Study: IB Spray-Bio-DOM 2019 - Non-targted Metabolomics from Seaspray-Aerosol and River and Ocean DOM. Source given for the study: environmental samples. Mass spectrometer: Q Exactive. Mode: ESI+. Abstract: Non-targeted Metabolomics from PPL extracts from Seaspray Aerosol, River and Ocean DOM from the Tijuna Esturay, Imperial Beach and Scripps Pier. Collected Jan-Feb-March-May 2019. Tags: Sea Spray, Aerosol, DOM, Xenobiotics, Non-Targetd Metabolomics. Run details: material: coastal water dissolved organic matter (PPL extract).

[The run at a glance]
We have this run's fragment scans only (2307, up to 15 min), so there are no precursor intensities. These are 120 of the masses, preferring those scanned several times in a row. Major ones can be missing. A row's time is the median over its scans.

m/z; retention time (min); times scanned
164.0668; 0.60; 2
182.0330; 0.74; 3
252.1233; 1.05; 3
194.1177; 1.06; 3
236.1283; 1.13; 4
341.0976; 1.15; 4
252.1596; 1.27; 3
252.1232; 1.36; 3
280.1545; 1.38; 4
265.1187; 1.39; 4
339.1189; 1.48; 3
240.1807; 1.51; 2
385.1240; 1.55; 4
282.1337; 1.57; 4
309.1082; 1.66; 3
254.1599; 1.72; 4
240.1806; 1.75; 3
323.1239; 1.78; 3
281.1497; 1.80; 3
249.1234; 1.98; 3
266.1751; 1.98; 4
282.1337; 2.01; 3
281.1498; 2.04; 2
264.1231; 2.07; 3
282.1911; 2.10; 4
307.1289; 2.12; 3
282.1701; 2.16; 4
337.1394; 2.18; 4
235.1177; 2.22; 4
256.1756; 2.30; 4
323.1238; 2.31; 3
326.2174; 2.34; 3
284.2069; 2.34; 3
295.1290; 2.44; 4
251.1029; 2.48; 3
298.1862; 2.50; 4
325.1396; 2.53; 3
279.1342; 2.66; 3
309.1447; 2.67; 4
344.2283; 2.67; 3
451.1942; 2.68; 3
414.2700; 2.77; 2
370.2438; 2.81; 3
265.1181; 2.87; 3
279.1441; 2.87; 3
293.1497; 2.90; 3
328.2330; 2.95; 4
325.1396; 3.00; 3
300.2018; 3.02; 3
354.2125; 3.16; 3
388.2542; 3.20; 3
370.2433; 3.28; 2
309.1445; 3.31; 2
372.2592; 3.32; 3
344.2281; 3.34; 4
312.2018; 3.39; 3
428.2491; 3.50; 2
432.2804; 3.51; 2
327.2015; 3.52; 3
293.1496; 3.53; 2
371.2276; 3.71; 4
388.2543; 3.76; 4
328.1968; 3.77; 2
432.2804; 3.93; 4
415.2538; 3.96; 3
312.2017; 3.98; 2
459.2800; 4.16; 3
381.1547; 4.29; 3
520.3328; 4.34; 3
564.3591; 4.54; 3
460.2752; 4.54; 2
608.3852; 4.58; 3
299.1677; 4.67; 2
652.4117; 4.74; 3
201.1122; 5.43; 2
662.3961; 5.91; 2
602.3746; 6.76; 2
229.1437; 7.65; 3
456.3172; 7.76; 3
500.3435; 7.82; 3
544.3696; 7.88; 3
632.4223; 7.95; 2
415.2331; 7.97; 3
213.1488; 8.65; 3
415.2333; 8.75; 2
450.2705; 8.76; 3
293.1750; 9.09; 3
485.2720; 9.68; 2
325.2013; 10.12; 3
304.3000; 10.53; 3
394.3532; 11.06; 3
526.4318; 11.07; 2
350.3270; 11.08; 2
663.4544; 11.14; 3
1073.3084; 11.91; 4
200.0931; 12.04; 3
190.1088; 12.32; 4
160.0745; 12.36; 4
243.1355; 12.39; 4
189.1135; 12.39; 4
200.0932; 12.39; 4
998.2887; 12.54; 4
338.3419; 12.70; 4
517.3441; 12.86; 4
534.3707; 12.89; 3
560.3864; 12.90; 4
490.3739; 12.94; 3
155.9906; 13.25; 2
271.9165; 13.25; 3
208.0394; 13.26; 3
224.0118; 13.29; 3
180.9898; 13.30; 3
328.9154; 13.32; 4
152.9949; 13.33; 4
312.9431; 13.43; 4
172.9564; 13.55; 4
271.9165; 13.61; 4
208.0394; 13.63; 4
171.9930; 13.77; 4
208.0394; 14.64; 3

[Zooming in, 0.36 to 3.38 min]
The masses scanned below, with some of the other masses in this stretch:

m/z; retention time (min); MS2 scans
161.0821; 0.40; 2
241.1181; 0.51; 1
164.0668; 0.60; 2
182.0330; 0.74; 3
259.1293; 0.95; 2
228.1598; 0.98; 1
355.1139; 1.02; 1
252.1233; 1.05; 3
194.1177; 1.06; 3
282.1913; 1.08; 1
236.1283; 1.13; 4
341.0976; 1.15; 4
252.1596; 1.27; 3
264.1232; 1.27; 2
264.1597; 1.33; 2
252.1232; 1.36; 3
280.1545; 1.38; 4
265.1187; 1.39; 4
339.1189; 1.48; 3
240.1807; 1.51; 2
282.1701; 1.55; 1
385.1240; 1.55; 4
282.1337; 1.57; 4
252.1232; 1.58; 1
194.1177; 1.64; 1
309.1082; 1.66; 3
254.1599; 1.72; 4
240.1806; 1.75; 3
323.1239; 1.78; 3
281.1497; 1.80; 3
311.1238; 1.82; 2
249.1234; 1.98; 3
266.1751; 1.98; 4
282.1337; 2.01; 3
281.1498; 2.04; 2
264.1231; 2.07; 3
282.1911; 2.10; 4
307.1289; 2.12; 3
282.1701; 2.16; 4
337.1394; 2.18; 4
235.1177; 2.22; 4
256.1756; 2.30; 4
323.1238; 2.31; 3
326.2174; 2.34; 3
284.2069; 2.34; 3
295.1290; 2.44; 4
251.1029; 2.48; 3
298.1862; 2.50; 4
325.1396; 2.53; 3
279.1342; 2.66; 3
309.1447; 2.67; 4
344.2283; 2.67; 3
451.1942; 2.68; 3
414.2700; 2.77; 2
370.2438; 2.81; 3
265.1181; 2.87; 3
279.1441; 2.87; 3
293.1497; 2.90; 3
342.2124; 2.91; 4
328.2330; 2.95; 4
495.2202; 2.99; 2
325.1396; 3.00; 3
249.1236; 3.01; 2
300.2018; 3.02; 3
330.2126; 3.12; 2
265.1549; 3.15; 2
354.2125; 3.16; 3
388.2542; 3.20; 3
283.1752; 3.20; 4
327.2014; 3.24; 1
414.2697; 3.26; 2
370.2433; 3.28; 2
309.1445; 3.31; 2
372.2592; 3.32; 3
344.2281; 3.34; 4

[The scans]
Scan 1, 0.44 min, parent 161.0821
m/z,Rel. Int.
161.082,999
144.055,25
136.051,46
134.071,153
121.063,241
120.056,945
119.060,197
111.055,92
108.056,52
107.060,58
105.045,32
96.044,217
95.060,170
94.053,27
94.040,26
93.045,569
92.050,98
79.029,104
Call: The ion is C8H9N4+.
Assigned peaks:
79.029 C4H3N2+ loss of C4H6N2
92.050 C6H6N+ loss of C2H3N3
93.045 C5H5N2+ loss of C3H4N2
95.060 C5H7N2+ loss of C3H2N2
107.060 C6H7N2+ loss of C2H2N2
108.056 C5H6N3+ loss of C3H3N
119.060 C7H7N2+ loss of CH2N2
120.056 C6H6N3+ loss of C2H3N
121.063 C6H7N3+•
134.071 C7H8N3+ loss of HCN
161.082 precursor

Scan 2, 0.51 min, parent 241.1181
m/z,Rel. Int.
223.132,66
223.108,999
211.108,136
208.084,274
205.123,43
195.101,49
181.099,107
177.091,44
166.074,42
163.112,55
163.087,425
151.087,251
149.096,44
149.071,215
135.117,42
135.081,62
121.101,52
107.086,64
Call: Likely formula C11H16N2O4 ([M+H]+, ion C11H17N2O4+).
Assigned peaks:
107.086 C8H11+
121.101 C9H13+
135.081 C9H11O+
135.117 C10H15+
149.071 C8H9N2O+ loss of C3H8O3
149.096 C10H13O+ loss of CH4N2O3
151.087 C8H11N2O+ loss of C3H6O3
163.087 C9H11N2O+ loss of C2H6O3
208.084 C10H12N2O3+•
211.108 C10H15N2O3+ loss of CH2O
223.108 C11H15N2O3+ loss of H2O

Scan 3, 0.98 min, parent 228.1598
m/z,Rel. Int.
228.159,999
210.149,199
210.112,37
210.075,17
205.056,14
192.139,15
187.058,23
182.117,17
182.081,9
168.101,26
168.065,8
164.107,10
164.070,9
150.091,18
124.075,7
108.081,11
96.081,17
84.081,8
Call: The ion is C12H22NO3+.
Assigned peaks:
96.081 C6H10N+
108.081 C7H10N+
150.091 C9H12NO+
164.107 C10H14NO+
168.101 C9H14NO2+ loss of C3H8O
182.117 C10H16NO2+ loss of C2H6O
192.139 C12H18NO+ loss of 2 H2O
210.149 C12H20NO2+ loss of H2O
228.159 precursor

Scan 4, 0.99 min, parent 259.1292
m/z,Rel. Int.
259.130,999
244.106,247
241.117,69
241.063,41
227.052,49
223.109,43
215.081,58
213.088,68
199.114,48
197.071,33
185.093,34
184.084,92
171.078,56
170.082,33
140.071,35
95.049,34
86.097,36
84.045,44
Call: Likely formula C11H18N2O5 ([M+H]+, ion C11H19N2O5+).
Assigned peaks:
84.045 C4H6NO+
86.097 C5H12N+
95.049 C6H7O+
140.071 C7H10NO2+
170.082 C8H12NO3+ loss of C3H7NO2
184.084 C8H12N2O3+•
213.088 C9H13N2O4+ loss of C2H6O
223.109 C11H15N2O3+ loss of 2 H2O
244.106 C10H16N2O5+•
259.130 precursor

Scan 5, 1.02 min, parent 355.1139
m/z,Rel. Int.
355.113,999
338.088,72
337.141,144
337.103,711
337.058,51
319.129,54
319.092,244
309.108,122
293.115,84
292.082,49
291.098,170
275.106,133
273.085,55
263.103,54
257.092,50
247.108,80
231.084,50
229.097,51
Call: Likely formula C15H18N2O8 ([M+H]+, ion C15H19N2O8+).
Assigned peaks:
229.097 C13H13N2O2+
247.108 C13H15N2O3+
257.092 C14H13N2O3+
263.103 C13H15N2O4+ loss of C2H4O4
291.098 C14H15N2O5+ loss of CH2O2 + H2O
292.082 C14H14NO6+ loss of CH5NO2
309.108 C14H17N2O6+ loss of CH2O2
319.092 C15H15N2O6+ loss of 2 H2O
337.103 C15H17N2O7+ loss of H2O
338.088 C15H16NO8+ loss of NH3
355.113 precursor

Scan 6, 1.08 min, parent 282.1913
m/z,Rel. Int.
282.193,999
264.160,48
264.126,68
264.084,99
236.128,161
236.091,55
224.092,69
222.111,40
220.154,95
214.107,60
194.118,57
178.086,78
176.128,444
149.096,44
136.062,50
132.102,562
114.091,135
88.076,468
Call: Likely formula C12H27NO6 ([M+H]+, ion C12H28NO6+).
Assigned peaks:
88.076 C4H10NO+
114.091 C6H12NO+
132.102 C6H14NO2+
149.096 C10H13O+
176.128 C8H18NO3+
194.118 C11H16NO2+
220.154 C10H22NO4+ loss of C2H6O2
282.193 precursor

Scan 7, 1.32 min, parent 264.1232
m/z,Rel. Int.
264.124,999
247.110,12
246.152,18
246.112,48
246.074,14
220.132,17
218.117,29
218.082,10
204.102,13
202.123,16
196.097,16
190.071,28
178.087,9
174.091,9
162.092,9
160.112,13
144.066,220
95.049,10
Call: Likely formula C14H17NO4 ([M+H]+, ion C14H18NO4+).
Possible structures for C14H17NO4 [M+H]+ (probability):
0.31 2-morpholin-4-yl-4-oxo-4-phenylbutanoic acid, O=C(CC(C(=O)O)N1CCOCC1)c1ccccc1
0.69 other
Assigned peaks:
95.049 C6H7O+
144.066 C6H10NO3+
160.112 C11H14N+
174.091 C11H12NO+ loss of C3H6O3
178.087 C10H12NO2+ loss of C4H6O2
196.097 C10H14NO3+ loss of C4H4O
202.123 C13H16NO+ loss of CH2O3
204.102 C12H14NO2+ loss of C2H4O2
218.082 C12H12NO3+ loss of C2H6O
264.124 precursor

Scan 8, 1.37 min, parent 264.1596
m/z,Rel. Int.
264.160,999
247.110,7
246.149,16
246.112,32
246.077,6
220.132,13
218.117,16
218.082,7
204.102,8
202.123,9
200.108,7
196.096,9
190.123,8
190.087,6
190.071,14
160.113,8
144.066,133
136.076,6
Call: The ion is C15H22NO3+.
Assigned peaks:
136.076 C8H10NO+
144.066 C6H10NO3+
160.113 C11H14N+
190.087 C11H12NO2+ loss of C4H10O
190.123 C12H16NO+ loss of C3H6O2
196.096 C10H14NO3+ loss of C5H8
200.108 C13H14NO+
202.123 C13H16NO+ loss of C2H6O2
204.102 C12H14NO2+ loss of C3H8O
246.149 C15H20NO2+ loss of H2O
264.160 precursor

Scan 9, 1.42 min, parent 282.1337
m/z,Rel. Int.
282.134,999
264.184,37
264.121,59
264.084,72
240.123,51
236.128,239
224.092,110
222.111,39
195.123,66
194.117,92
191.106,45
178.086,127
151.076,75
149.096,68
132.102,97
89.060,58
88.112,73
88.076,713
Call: Likely formula C14H19NO5 ([M+H]+, ion C14H20NO5+).
Assigned peaks:
88.076 C4H10NO+
88.112 C5H14N+
89.060 C4H9O2+
132.102 C6H14NO2+
149.096 C10H13O+
151.076 C9H11O2+
178.086 C10H12NO2+
191.106 C12H15O2+ loss of C2H5NO3
194.117 C11H16NO2+ loss of C3H4O3
224.092 C11H14NO4+ loss of C3H6O
236.128 C13H18NO3+ loss of CH2O2
240.123 C12H18NO4+ loss of C2H2O
282.134 precursor

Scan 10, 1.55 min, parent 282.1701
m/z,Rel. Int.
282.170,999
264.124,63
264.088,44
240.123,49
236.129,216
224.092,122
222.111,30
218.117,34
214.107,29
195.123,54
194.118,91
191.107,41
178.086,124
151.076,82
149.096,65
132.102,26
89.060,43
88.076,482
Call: Likely formula C15H23NO4 ([M+H]+, ion C15H24NO4+).
Assigned peaks:
88.076 C4H10NO+
132.102 C6H14NO2+
149.096 C10H13O+
151.076 C9H11O2+
178.086 C10H12NO2+
191.107 C12H15O2+ loss of C3H9NO2
194.118 C11H16NO2+ loss of C4H8O2
214.107 C10H16NO4+ loss of C5H8
218.117 C13H16NO2+
224.092 C11H14NO4+ loss of C4H10
236.129 C13H18NO3+ loss of C2H6O
240.123 C12H18NO4+ loss of C3H6
282.170 precursor

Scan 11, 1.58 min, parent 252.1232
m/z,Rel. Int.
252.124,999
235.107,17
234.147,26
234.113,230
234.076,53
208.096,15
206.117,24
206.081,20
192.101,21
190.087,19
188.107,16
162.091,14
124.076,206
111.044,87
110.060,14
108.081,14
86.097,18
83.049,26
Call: The ion is C13H18NO4+.
Assigned peaks:
83.049 C5H7O+
86.097 C5H12N+
108.081 C7H10N+
110.060 C6H8NO+
111.044 C6H7O2+
124.076 C7H10NO+
162.091 C10H12NO+ loss of C3H6O3
188.107 C12H14NO+ loss of CH2O2 + H2O
190.087 C11H12NO2+ loss of C2H6O2
206.081 C11H12NO3+ loss of C2H6O
234.113 C13H16NO3+ loss of H2O
252.124 precursor

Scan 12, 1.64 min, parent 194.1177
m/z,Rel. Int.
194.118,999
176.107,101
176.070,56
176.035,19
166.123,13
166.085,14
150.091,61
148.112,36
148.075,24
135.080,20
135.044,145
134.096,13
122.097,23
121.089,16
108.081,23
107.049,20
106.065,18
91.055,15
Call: The ion is C11H16NO2+. Possibly formed in the source.
Assigned peaks:
91.055 C7H7+
106.065 C7H8N+ loss of C4H8O2
107.049 C7H7O+ loss of C4H9NO
108.081 C7H10N+ loss of C4H6O2
121.089 C8H11N+•
122.097 C8H12N+ loss of C3H4O2
134.096 C9H12N+ loss of C2H4O2
135.044 C8H7O2+ loss of C3H9N
135.080 C9H11O+ loss of C2H5NO
148.075 C9H10NO+ loss of C2H6O
148.112 C10H14N+ loss of CH2O2
150.091 C9H12NO+ loss of C2H4O
166.085 C9H12NO2+ loss of C2H4
166.123 C10H16NO+ loss of CO
176.107 C11H14NO+ loss of H2O
194.118 precursor

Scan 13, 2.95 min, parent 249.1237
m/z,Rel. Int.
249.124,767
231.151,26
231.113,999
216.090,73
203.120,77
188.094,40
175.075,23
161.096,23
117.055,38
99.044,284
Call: Likely formula C13H16N2O3 ([M+H]+, ion C13H17N2O3+).
Possible structures for C13H16N2O3 [M+H]+ (probability):
0.07 CC1=C(N2CC2)C(=O)C(CCO)=C(N2CC2)C1=O
0.07 Cc1c(CO)c2c(n1C)C(=O)C=C(N(C)C)C2=O
0.86 other
Assigned peaks:
99.044 C5H7O2+
231.113 C13H15N2O2+ loss of H2O
249.124 precursor

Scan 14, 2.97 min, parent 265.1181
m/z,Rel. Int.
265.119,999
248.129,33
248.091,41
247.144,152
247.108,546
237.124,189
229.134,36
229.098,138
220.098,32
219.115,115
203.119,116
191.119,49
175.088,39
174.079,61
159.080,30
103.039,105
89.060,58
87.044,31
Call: The ion is C13H17N2O4+.
Assigned peaks:
87.044 C4H7O2+
89.060 C4H9O2+
103.039 C4H7O3+
159.080 C11H11O+
174.079 C10H10N2O+•
175.088 C10H11N2O+ loss of C3H6O3
203.119 C12H15N2O+ loss of CH2O3
220.098 C12H14NO3+ loss of CH3NO
237.124 C12H17N2O3+ loss of CO
247.108 C13H15N2O3+ loss of H2O
248.091 C13H14NO4+ loss of NH3
265.119 precursor

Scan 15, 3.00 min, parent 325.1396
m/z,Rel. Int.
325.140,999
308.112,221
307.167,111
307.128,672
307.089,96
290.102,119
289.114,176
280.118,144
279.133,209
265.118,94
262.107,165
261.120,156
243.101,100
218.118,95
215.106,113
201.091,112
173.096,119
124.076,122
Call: The ion is C15H21N2O6+.
Assigned peaks:
124.076 C7H10NO+
173.096 C12H13O+
201.091 C13H13O2+
215.106 C14H15O2+
218.118 C13H16NO2+
262.107 C14H16NO4+ loss of CH5NO2
265.118 C13H17N2O4+ loss of C2H4O2
280.118 C14H18NO5+ loss of CH3NO
290.102 C15H16NO5+ loss of H2O + NH3
307.128 C15H19N2O5+ loss of H2O
308.112 C15H18NO6+ loss of NH3
325.140 precursor

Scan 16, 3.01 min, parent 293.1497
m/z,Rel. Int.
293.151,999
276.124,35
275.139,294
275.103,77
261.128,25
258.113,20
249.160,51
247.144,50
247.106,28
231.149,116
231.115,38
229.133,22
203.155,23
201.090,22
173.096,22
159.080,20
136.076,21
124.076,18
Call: The ion is C15H21N2O4+.
Assigned peaks:
124.076 C7H10NO+
136.076 C8H10NO+
159.080 C11H11O+
173.096 C12H13O+
203.155 C13H19N2+ loss of C2H2O4
229.133 C14H17N2O+ loss of CH2O2 + H2O
231.149 C14H19N2O+ loss of CH2O3
247.144 C14H19N2O2+ loss of CH2O2
249.160 C14H21N2O2+ loss of CO2
258.113 C15H16NO3+ loss of H2O + NH3
275.139 C15H19N2O3+ loss of H2O
276.124 C15H18NO4+ loss of NH3
293.151 precursor

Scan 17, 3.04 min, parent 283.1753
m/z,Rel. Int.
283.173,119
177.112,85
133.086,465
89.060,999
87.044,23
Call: Level 2: Hexaethylene glycol | C12H26O7 | [M+H]+ | O(CCO)CCOCCOCCOCCOCCO.
Assigned peaks:
87.044 C4H7O2+
89.060 C4H9O2+ (*CCOCCO)
177.112 C8H17O4+ (*CCOCCOCCOCCO)
283.173 precursor

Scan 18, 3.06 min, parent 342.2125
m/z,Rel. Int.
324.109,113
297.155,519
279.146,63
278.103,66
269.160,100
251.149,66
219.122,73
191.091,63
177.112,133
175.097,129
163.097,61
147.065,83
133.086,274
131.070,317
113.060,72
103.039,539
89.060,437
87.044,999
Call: Likely formula C14H28O8 ([M+NH4]+, ion C14H32NO8+).
Possible structures for C14H28O8 [M+NH4]+ (probability):
0.13 CCOC(=O)COCCOCCOCCOCCOCCO
0.09 formylmethyl hexaethylene glycol, O=CCOCCOCCOCCOCCOCCOCCO
0.78 other
Assigned peaks:
87.044 C4H7O2+
89.060 C4H9O2+
103.039 C4H7O3+
113.060 C6H9O2+
131.070 C6H11O3+
147.065 C6H11O4+
163.097 C7H15O4+
175.097 C8H15O4+
177.112 C8H17O4+
251.149 C11H23O6+ loss of C3H9NO2
269.160 C11H25O7+ loss of C3H7NO
297.155 C12H25O8+ loss of C2H7N

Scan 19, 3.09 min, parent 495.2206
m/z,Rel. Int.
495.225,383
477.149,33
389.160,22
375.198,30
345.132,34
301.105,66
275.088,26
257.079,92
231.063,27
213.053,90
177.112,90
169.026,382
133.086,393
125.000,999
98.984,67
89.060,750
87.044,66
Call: Likely formula C18H39O13P ([M+H]+, ion C18H40O13P+).
Possible structures for C18H39O13P [M+H]+ (probability):
0.19 O=P(O)(O)OCCOCCOCCOCCOCCOCCOCCOCCOCCO (in silico)
0.05 tris[2-[2-(2-hydroxyethoxy)ethoxy]ethyl] phosphate, O=P(OCCOCCOCCO)(OCCOCCOCCO)OCCOCCOCCO
0.76 other
Assigned peaks:
87.044 C4H7O2+
89.060 C4H9O2+
98.984 H4O4P+
125.000 C2H6O4P+
169.026 C4H10O5P+
177.112 C8H17O4+
213.053 C6H14O6P+
257.079 C8H18O7P+
301.105 C10H22O8P+
495.225 precursor

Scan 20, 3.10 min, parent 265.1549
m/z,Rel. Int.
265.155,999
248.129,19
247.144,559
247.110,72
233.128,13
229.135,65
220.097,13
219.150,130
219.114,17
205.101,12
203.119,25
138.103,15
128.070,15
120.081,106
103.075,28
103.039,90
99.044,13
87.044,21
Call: The ion is C14H21N2O3+.
Assigned peaks:
103.039 C4H7O3+
103.075 C5H11O2+
120.081 C8H10N+
203.119 C12H15N2O+ loss of C2H6O2
219.150 C13H19N2O+ loss of CH2O2
229.135 C14H17N2O+ loss of 2 H2O
247.144 C14H19N2O2+ loss of H2O
265.155 precursor

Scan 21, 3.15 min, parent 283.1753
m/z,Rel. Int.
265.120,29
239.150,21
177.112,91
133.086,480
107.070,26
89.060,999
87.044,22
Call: [M+H]+ of Hexaethylene glycol (C12H26O7); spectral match. C(COCCO)OCCOCCOCCOCCO.
Assigned peaks:
87.044 C4H7O2+
89.060 C4H9O2+ (*CCOCCO)
177.112 C8H17O4+ (*CCOCCOCCOCCO)
239.150 C10H23O6+ loss of C2H4O

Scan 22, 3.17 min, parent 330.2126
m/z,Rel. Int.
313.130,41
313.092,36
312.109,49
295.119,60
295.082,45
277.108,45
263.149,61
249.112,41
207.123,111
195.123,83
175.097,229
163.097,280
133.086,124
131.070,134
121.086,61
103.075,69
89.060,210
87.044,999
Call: Likely formula C13H28O8 ([M+NH4]+, ion C13H32NO8+).
Assigned peaks:
87.044 C4H7O2+
89.060 C4H9O2+
103.075 C5H11O2+
121.086 C5H13O3+
131.070 C6H11O3+
163.097 C7H15O4+
175.097 C8H15O4+
195.123 C8H19O5+
263.149 C12H23O6+

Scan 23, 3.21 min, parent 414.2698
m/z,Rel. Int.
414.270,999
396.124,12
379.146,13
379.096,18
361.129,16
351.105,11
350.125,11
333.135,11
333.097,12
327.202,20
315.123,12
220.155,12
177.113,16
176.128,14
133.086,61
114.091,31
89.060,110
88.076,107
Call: Likely formula C18H39NO9 ([M+H]+, ion C18H40NO9+).
Possible structures for C18H39NO9 [M+H]+ (probability):
0.17 NCCOCCOCCOCCOCCOCCOCCOCCOCCO
0.09 OCCNCCOCCOCCOCCOCCOCCOCCOCCO
0.74 other
Assigned peaks:
88.076 C4H10NO+
89.060 C4H9O2+
114.091 C6H12NO+
176.128 C8H18NO3+
177.113 C8H17O4+
220.155 C10H22NO4+
327.202 C14H31O8+ loss of C4H9NO
414.270 precursor

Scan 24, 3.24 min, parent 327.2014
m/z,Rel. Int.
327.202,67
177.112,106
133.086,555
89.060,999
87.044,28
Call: The ion is C14H31O8+. Class: Organooxygen compounds.
Assigned peaks:
89.060 C4H9O2+
177.112 C8H17O4+
327.202 precursor

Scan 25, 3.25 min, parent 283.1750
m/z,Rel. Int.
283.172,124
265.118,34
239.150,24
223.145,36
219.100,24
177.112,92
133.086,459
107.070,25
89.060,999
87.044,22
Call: Hexaethylene glycol, C12H26O7, [M+H]+, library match (level 2). SMILES OCCOCCOCCOCCOCCOCCO A positional isomer or stereoisomer could give the same spectrum.
Assigned peaks:
87.044 C4H7O2+
89.060 C4H9O2+ (*CCOCCO)
177.112 C8H17O4+ (*CCOCCOCCOCCO)
239.150 C10H23O6+ loss of C2H4O

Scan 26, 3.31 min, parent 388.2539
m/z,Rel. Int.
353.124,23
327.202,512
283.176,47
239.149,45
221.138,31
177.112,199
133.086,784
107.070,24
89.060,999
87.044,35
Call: [M+NH4]+ of C16H34O9, probably Octaethylene glycol, OCCOCCOCCOCCOCCOCCOCCOCCO. Class: Organooxygen compounds.
Possible structures for C16H34O9 [M+NH4]+ (probability):
0.88 Octaethylene glycol, OCCOCCOCCOCCOCCOCCOCCOCCO
0.12 other
Assigned peaks:
89.060 C4H9O2+ (*CCOCCO)
177.112 C8H17O4+ (*CCOCCOCCOCCO)
239.149 C10H23O6+ (*OCCOCCOCCOCCOCCO)
283.176 C12H27O7+ (*OCCOCCOCCOCCOCCOCCO)
327.202 C14H31O8+ (*OCCOCCOCCOCCOCCOCCOCCO)

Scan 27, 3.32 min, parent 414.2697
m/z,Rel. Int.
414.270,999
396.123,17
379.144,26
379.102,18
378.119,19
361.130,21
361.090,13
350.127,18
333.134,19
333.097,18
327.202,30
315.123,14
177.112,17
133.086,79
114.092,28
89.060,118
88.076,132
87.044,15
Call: Likely formula C18H39NO9 ([M+H]+, ion C18H40NO9+).
Possible structures for C18H39NO9 [M+H]+ (probability):
0.17 NCCOCCOCCOCCOCCOCCOCCOCCOCCO
0.09 OCCNCCOCCOCCOCCOCCOCCOCCOCCO
0.74 other
Assigned peaks:
87.044 C4H7O2+
88.076 C4H10NO+
89.060 C4H9O2+
114.092 C6H12NO+
177.112 C8H17O4+
327.202 C14H31O8+ loss of C4H9NO
414.270 precursor

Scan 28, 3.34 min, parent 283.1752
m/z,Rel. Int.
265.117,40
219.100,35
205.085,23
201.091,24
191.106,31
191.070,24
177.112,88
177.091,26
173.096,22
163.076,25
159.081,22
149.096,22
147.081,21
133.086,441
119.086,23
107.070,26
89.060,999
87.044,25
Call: C12H26O7, [M+H]+: Hexaethylene glycol or an isomer (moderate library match). OCCOCCOCCOCCOCCOCCO.
Assigned peaks:
87.044 C4H7O2+
89.060 C4H9O2+
177.112 C8H17O4+

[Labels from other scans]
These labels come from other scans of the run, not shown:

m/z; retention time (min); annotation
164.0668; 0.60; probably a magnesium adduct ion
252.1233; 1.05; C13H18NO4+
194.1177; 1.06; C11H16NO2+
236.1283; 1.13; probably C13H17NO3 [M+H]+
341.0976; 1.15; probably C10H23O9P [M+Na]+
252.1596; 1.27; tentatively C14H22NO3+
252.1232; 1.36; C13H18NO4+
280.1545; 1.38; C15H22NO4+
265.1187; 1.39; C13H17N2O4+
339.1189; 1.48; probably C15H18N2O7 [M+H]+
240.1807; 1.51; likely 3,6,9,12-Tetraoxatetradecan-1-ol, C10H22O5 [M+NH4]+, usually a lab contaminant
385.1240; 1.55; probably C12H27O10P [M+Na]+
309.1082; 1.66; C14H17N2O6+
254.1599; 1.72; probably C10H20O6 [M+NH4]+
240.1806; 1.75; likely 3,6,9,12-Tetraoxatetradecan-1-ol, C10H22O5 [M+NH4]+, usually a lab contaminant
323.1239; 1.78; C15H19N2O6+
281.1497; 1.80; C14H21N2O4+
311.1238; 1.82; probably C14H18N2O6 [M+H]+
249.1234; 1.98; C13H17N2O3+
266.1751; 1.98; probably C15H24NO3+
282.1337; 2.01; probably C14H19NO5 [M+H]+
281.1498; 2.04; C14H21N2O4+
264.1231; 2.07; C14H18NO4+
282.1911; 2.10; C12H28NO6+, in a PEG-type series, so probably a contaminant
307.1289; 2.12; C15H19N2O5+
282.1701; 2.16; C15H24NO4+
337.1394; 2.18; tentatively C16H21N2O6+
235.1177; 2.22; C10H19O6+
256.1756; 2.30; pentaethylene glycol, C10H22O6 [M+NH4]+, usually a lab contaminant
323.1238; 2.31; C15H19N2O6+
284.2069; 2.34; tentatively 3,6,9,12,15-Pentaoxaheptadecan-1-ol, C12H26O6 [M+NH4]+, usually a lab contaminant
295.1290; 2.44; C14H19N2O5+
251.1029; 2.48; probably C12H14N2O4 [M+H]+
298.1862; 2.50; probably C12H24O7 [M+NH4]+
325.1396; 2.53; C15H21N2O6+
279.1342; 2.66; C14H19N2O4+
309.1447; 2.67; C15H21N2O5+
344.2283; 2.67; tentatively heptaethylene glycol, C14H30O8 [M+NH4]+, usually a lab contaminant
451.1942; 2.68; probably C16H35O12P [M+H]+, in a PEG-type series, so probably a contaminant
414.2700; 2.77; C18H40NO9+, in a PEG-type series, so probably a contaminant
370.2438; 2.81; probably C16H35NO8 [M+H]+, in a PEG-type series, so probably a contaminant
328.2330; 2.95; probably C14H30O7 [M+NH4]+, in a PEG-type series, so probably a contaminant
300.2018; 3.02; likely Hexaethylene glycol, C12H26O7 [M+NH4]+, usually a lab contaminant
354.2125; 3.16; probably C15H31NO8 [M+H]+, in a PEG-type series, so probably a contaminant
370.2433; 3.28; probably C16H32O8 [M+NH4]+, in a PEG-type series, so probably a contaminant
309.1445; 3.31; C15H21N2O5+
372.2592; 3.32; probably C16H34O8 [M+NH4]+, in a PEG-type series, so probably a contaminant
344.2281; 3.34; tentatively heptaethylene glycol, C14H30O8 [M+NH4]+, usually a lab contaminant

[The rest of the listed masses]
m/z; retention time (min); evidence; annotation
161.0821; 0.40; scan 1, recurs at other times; C8H9N4+ (perhaps background, or a peak's tail)
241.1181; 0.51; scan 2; probably C11H16N2O4 [M+H]+
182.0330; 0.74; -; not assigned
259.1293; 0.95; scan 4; probably C11H18N2O5 [M+H]+
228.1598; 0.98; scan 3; C12H22NO3+
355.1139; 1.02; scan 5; probably C15H18N2O8 [M+H]+
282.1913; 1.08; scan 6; probably C12H27NO6 [M+H]+, in a PEG-type series, so probably a contaminant
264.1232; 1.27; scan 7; probably C14H17NO4 [M+H]+
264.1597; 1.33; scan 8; C15H22NO3+
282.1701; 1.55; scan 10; probably C15H23NO4 [M+H]+
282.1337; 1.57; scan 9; probably C14H19NO5 [M+H]+
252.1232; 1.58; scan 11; C13H18NO4+
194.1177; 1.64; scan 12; C11H16NO2+
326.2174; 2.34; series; probably a PEG-type polymer or detergent, one of a series with steps of C2H4O
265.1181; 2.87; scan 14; C13H17N2O4+
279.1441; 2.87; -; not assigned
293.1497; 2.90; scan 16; C15H21N2O4+
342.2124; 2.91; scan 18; probably C14H28O8 [M+NH4]+
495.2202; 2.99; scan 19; probably C18H39O13P [M+H]+, in a PEG-type series, so probably a contaminant
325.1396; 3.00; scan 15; C15H21N2O6+
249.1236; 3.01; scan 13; probably C13H16N2O3 [M+H]+
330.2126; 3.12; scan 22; probably C13H28O8 [M+NH4]+
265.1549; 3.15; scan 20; C14H21N2O3+
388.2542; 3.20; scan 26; likely Octaethylene glycol, C16H34O9 [M+NH4]+, usually a lab contaminant
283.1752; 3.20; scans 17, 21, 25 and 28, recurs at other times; putatively Hexaethylene glycol, C12H26O7 [M+H]+, usually a lab contaminant (perhaps background, or a peak's tail)
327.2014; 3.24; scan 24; C14H31O8+, in a PEG-type series, so probably a contaminant
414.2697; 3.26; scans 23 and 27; probably C18H39NO9 [M+H]+, in a PEG-type series, so probably a contaminant